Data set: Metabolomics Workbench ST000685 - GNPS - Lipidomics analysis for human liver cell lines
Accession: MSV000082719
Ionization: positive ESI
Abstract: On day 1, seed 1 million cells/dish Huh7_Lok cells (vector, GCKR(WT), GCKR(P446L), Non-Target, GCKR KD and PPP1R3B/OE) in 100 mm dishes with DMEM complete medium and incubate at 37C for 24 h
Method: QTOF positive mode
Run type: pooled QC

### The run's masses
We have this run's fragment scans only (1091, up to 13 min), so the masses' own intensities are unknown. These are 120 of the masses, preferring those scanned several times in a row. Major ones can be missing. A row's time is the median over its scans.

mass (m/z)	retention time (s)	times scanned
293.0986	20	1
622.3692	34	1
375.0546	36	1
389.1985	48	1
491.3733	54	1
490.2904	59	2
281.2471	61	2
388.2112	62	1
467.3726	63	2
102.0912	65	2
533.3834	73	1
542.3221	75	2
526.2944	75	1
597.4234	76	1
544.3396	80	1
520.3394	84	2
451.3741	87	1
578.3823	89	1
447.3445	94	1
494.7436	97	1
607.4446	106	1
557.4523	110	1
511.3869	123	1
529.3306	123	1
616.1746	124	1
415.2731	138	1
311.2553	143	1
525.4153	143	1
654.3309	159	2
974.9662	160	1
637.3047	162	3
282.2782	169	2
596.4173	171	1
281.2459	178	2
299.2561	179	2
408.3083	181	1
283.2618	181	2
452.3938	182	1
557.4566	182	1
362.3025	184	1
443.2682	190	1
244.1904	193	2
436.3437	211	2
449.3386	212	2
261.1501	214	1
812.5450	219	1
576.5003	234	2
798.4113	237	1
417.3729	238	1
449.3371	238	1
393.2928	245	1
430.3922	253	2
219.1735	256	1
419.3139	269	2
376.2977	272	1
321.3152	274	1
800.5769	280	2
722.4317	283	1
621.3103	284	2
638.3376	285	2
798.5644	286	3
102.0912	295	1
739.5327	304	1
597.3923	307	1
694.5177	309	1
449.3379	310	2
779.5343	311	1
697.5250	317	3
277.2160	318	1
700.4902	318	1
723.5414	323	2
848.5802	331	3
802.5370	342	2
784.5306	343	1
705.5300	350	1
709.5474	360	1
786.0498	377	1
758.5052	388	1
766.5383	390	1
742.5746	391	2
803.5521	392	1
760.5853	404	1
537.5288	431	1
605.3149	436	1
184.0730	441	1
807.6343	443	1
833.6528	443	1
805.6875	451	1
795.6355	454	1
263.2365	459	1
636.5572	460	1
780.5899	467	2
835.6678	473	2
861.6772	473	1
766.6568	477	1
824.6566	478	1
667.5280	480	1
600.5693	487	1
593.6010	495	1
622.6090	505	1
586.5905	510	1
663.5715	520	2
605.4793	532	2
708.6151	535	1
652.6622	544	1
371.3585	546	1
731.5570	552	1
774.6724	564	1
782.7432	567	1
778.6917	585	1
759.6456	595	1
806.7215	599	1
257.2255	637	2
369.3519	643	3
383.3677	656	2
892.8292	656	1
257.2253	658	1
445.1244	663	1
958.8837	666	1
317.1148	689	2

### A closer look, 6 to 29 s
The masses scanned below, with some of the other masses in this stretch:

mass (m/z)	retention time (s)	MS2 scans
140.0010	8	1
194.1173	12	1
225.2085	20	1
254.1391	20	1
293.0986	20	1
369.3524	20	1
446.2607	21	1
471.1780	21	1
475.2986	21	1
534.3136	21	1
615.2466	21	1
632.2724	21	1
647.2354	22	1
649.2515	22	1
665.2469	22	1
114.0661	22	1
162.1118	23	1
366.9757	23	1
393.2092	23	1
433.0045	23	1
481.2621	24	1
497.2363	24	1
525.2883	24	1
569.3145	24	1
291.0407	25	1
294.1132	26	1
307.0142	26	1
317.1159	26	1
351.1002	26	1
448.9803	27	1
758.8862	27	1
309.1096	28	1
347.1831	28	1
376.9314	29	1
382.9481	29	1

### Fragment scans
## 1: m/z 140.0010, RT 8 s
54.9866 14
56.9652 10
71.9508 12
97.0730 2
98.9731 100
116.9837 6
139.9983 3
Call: Reads as inorganic or metal-containing ion. Estimated probability 0.80.

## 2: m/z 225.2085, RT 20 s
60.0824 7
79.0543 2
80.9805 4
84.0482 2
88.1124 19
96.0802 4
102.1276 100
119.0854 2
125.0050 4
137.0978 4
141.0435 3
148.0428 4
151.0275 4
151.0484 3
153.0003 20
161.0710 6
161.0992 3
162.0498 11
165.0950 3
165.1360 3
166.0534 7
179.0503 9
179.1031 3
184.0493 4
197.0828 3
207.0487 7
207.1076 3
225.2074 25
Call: By mass alone: 102.1276 C6H16N+, 88.1124 C5H14N+.

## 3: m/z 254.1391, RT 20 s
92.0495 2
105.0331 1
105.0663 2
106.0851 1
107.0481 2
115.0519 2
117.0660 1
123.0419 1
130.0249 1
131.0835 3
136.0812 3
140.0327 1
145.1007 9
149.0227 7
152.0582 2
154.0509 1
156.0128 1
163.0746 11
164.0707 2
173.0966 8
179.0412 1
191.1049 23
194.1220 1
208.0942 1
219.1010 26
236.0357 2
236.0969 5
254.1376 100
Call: C13H16O4, seen as [M+NH4]+; assigned to Ibuprofen carboxy acid, CC(Cc1ccc(C(C)C(=O)O)cc1)C(=O)O. Estimated probability 0.95. Class: Phenylpropanoic acids.
Assigned peaks:
- 254.1376 C13H20NO4+ precursor
- 219.1010 C13H15O3+ loss of H2O + NH3
- 191.1049 C12H15O2+ loss of CH5NO2
- 173.0966 C12H13O+
- 164.0707 C9H10NO2+ loss of C4H10O2
- 163.0746 C10H11O2+ loss of C3H9NO2
- 145.1007 C11H13+
- 107.0481 C7H7O+
- 105.0331 C7H5O+
Chance of each structure for C13H16O4 [M+NH4]+:
- Ibuprofen carboxy acid, CC(Cc1ccc(C(C)C(=O)O)cc1)C(=O)O (95%)
- something else (5%)

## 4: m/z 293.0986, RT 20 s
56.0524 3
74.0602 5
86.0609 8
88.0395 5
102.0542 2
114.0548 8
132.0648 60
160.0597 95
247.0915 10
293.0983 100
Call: EDTA, C10H16N2O8, [M+H]+, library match (level 2). SMILES O=C(O)CN(CCN(CC(=O)O)CC(=O)O)CC(=O)O. Class: Organic acids and derivatives / Carboxylic acids and derivatives.
Assigned peaks:
- 293.0983 C10H17N2O8+ precursor
- 247.0915 C9H15N2O6+ loss of CH2O2
- 160.0597 C6H10NO4+ from *CCN(CC(=O)O)CC(=O)O
- 132.0648 C5H10NO3+
- 114.0548 C5H8NO2+
- 102.0542 C4H8NO2+
- 88.0395 C3H6NO2+
- 86.0609 C4H8NO+
- 74.0602 C3H8NO+

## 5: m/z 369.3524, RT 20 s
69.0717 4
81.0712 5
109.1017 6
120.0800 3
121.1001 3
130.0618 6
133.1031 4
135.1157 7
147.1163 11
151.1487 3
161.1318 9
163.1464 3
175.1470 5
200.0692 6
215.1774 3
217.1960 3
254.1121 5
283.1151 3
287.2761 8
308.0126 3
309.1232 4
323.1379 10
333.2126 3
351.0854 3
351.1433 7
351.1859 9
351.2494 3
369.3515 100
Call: By mass alone: 161.1318 C12H17+, 151.1487 C11H19+, 147.1163 C11H15+, 120.0800 C8H10N+, 109.1017 C8H13+. Commonly read as 120.0800 (phenylalanine immonium), though other structures fit.

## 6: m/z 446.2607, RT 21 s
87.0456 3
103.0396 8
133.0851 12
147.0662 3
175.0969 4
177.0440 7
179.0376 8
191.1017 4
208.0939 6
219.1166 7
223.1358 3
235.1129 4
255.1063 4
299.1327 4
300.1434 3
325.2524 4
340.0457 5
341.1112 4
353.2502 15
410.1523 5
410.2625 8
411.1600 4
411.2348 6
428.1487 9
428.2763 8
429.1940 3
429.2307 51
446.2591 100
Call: Ion formula probably C19H36N5O7+. The call may need more than this one scan. Estimated probability 0.54.
Assigned peaks:
- 446.2591 C19H36N5O7+ precursor
- 429.2307 C19H33N4O7+ loss of NH3
- 300.1434 C14H22NO6+
- 299.1327 C12H19N4O5+
- 191.1017 C7H15N2O4+
- 147.0662 C7H7N4+
- 133.0851 C6H13O3+
- 103.0396 C4H7O3+

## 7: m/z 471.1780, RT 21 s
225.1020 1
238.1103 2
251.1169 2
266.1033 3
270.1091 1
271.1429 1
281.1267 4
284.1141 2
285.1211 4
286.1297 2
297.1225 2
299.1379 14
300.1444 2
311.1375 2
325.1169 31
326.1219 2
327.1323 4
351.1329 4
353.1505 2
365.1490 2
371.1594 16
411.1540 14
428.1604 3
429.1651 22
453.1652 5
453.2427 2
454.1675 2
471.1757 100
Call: Formula candidates: C24H27N2O8+ 0.18. Mass differences fit H2O to 453.1652, C2H2O to 429.1651, C2H4O2 to 411.1540, C6H10O4 to 325.1169.

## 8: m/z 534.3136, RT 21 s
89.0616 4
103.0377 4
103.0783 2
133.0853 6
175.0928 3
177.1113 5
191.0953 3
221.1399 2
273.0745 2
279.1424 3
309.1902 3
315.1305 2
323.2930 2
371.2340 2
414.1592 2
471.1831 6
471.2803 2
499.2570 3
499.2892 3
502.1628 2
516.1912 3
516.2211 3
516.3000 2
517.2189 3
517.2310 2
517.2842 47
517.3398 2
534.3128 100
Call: Mass differences fit NH3 to 517.2842. By mass alone: 103.0377 C4H7O3+.

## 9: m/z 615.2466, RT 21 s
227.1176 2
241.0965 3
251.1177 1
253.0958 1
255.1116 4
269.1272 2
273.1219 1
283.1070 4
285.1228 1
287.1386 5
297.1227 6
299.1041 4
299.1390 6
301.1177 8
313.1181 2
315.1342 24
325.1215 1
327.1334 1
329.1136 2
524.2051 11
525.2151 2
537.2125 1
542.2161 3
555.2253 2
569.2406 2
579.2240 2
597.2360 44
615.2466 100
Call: Ion C33H35N4O8+, likely [M+H]+ of C33H34N4O8; structure open. Estimated probability 0.94. Class: Tetrapyrroles and derivatives.
Assigned peaks:
- 615.2466 C33H35N4O8+ precursor
- 597.2360 C33H33N4O7+ loss of H2O
- 579.2240 C33H31N4O6+ loss of 2 H2O
- 569.2406 C32H33N4O6+ loss of CH2O2
- 555.2253 C31H31N4O6+ loss of C2H4O2
- 542.2161 C32H32NO7+ loss of CH3N3O
- 525.2151 C30H29N4O5+ loss of C3H6O3
- 329.1136 C17H17N2O5+
- 315.1342 C17H19N2O4+
- 313.1181 C17H17N2O4+
- 301.1177 C16H17N2O4+
- 299.1390 C17H19N2O3+
- 297.1227 C17H17N2O3+
- 287.1386 C16H19N2O3+
- 283.1070 C16H15N2O3+
- 269.1272 C16H17N2O2+
- 255.1116 C15H15N2O2+
- 241.0965 C14H13N2O2+
- 227.1176 C14H15N2O+

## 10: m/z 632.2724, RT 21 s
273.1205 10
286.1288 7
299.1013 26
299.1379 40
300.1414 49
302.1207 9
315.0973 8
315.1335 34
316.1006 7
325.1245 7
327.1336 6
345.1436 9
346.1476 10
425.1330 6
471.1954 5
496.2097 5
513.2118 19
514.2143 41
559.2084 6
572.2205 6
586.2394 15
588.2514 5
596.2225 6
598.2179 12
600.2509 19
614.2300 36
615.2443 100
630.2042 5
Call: Appears at about the same time as scan 9, and the two masses fit one molecule, C33H34N4O8, as [M+H]+ there and [M+NH4]+ here. So this ion is probably C33H38N5O8+.
Assigned peaks:
- 615.2443 C33H35N4O8+ loss of NH3
- 586.2394 C32H34N4O7+•
- 559.2084 C31H31N2O8+ loss of C2H7N3
- 514.2143 C26H32N3O8+
- 513.2118 C29H29N4O5+
- 425.1330 C22H21N2O7+
- 345.1436 C18H21N2O5+
- 327.1336 C18H19N2O4+
- 315.1335 C17H19N2O4+
- 315.0973 C16H15N2O5+
- 299.1379 C17H19N2O3+
- 299.1013 C16H15N2O4+

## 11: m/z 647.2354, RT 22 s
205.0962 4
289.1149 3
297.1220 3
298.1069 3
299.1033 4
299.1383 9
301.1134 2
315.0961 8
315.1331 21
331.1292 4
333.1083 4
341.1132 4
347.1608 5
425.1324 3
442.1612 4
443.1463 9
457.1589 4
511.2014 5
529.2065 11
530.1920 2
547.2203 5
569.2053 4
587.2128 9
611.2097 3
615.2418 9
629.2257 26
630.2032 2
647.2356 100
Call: Formula candidates: C33H35N4O10+ 0.32. Mass differences fit H2O to 629.2257, 2 H2O to 611.2097, C2H4O2 to 587.2128.

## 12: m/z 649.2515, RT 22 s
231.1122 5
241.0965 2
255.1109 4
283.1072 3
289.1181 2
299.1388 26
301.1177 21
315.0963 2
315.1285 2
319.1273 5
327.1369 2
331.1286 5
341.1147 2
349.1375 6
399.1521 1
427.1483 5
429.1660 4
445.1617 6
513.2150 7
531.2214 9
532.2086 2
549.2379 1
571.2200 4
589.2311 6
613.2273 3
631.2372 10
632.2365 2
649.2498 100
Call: Ion C33H37N4O10+, likely [M+H]+ of C33H36N4O10; structure open. Estimated probability 0.93. Class: Tetrapyrroles and derivatives.
Assigned peaks:
- 649.2498 C33H37N4O10+ precursor
- 631.2372 C33H35N4O9+ loss of H2O
- 613.2273 C33H33N4O8+ loss of 2 H2O
- 589.2311 C31H33N4O8+ loss of C2H4O2
- 571.2200 C31H31N4O7+ loss of C2H6O3
- 532.2086 C29H30N3O7+
- 349.1375 C17H21N2O6+
- 331.1286 C17H19N2O5+
- 319.1273 C16H19N2O5+
- 315.0963 C16H15N2O5+
- 301.1177 C16H17N2O4+
- 299.1388 C17H19N2O3+
- 289.1181 C15H17N2O4+
- 283.1072 C16H15N2O3+
- 255.1109 C15H15N2O2+
- 241.0965 C14H13N2O2+
- 231.1122 C13H15N2O2+

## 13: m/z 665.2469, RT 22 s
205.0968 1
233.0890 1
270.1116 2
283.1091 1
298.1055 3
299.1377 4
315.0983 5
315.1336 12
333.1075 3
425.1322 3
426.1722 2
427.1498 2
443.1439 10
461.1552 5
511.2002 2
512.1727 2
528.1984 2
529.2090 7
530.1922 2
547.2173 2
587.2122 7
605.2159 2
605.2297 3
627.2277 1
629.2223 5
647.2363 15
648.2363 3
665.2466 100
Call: Formula candidates: C36H38N2NaO9+ 0.16; C38H37N2O9+ 0.12. Mass differences fit H2O to 647.2363, 2 H2O to 629.2223.

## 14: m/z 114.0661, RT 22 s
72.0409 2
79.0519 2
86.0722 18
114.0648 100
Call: Ion C4H8N3O+, likely [M+H]+ of C4H7N3O; structure open. Estimated probability 0.97.
Assigned peaks:
- 114.0648 C4H8N3O+ precursor
- 86.0722 C3H8N3+ loss of CO
Chance of each structure for C4H7N3O [M+H]+:
- Creatinine, CN1CC(=O)NC1=N (27%)
- 4-methyl-1,5-dihydro-1,2,4-triazole-3-carbaldehyde, CN1CNN=C1C=O (4%)
- something else (69%)

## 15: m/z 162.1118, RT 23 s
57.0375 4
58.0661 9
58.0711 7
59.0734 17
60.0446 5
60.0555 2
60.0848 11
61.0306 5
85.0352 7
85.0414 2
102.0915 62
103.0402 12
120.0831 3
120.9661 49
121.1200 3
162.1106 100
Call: Mass differences fit C2H4O2 to 102.0915. By mass alone: 60.0446 C2H6NO+, 58.0661 C3H8N+.

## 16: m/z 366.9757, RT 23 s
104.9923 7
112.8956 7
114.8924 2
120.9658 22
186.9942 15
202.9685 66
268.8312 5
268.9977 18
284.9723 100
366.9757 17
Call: Reads as inorganic or metal-containing ion. Estimated probability 0.80.

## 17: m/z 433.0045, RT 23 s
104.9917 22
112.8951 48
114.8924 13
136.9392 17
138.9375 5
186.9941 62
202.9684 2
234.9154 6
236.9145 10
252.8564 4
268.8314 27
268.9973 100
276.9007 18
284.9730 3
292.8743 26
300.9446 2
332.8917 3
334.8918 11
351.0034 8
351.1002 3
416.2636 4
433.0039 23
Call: Reads as inorganic or metal-containing ion. Estimated probability 0.80.

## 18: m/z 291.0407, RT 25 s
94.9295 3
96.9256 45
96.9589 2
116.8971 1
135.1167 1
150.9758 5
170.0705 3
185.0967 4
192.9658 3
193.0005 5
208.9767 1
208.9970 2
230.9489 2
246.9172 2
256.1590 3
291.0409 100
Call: Reads as inorganic or metal-containing ion. Estimated probability 0.80.

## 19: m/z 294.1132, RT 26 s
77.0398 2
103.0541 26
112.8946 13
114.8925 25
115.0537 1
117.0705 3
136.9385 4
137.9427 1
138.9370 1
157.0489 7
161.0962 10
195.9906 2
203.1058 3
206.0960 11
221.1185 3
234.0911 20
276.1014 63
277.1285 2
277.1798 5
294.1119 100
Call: C18H15NO3, seen as [M+H]+; assigned to oxaprozin, O=C(O)CCc1nc(-c2ccccc2)c(-c2ccccc2)o1. Estimated probability 0.97. Class: Azoles.
Assigned peaks:
- 294.1119 C18H16NO3+ precursor
- 276.1014 C18H14NO2+ loss of H2O
- 234.0911 C16H12NO+ from *Cc1nc(-c2ccccc2)c(-c2ccccc2)o1
- 206.0960 C15H12N+ loss of C3H4O3
- 117.0705 C9H9+
- 103.0541 C8H7+
Chance of each structure for C18H15NO3 [M+H]+:
- oxaprozin, O=C(O)CCc1nc(-c2ccccc2)c(-c2ccccc2)o1 (97%)
- something else (3%)

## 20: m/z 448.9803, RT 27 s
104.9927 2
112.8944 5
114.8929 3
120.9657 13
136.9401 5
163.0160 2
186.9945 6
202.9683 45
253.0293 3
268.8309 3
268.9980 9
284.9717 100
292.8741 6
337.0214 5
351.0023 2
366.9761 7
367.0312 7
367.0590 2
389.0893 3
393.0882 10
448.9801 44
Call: Reads as inorganic or metal-containing ion. Estimated probability 0.80.

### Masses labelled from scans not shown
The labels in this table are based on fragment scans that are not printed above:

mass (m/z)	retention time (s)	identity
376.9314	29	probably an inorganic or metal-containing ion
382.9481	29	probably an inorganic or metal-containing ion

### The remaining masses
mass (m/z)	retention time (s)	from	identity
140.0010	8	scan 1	probably an inorganic or metal-containing ion
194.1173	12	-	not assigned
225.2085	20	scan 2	not assigned
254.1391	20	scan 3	Ibuprofen carboxy acid, C13H16O4 [M+NH4]+
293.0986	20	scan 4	putatively EDTA, C10H16N2O8 [M+H]+, usually a lab contaminant
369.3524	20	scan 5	not assigned
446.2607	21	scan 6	tentatively C19H36N5O7+
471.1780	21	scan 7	not assigned
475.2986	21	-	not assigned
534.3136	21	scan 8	not assigned
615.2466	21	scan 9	probably C33H34N4O8 [M+H]+
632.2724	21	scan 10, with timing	probably [M+NH4]+ of the molecule that gives 615.2466 (C33H34N4O8)
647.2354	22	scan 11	not assigned
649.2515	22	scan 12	probably C33H36N4O10 [M+H]+
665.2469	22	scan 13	not assigned
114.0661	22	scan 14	probably C4H7N3O [M+H]+
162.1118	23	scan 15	not assigned
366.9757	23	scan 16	probably an inorganic or metal-containing ion
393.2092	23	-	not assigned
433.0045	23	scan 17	probably an inorganic or metal-containing ion
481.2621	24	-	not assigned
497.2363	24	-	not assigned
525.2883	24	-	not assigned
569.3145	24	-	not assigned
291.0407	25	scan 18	probably an inorganic or metal-containing ion
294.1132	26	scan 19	oxaprozin, C18H15NO3 [M+H]+
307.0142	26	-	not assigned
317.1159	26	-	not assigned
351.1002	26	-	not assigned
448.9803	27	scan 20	probably an inorganic or metal-containing ion
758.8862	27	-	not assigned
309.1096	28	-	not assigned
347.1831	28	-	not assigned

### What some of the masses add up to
- At 21 s, 2 masses probably come from one molecule, C33H34N4O8: 615.2466 [M+H]+ and 632.2724 [M+NH4]+.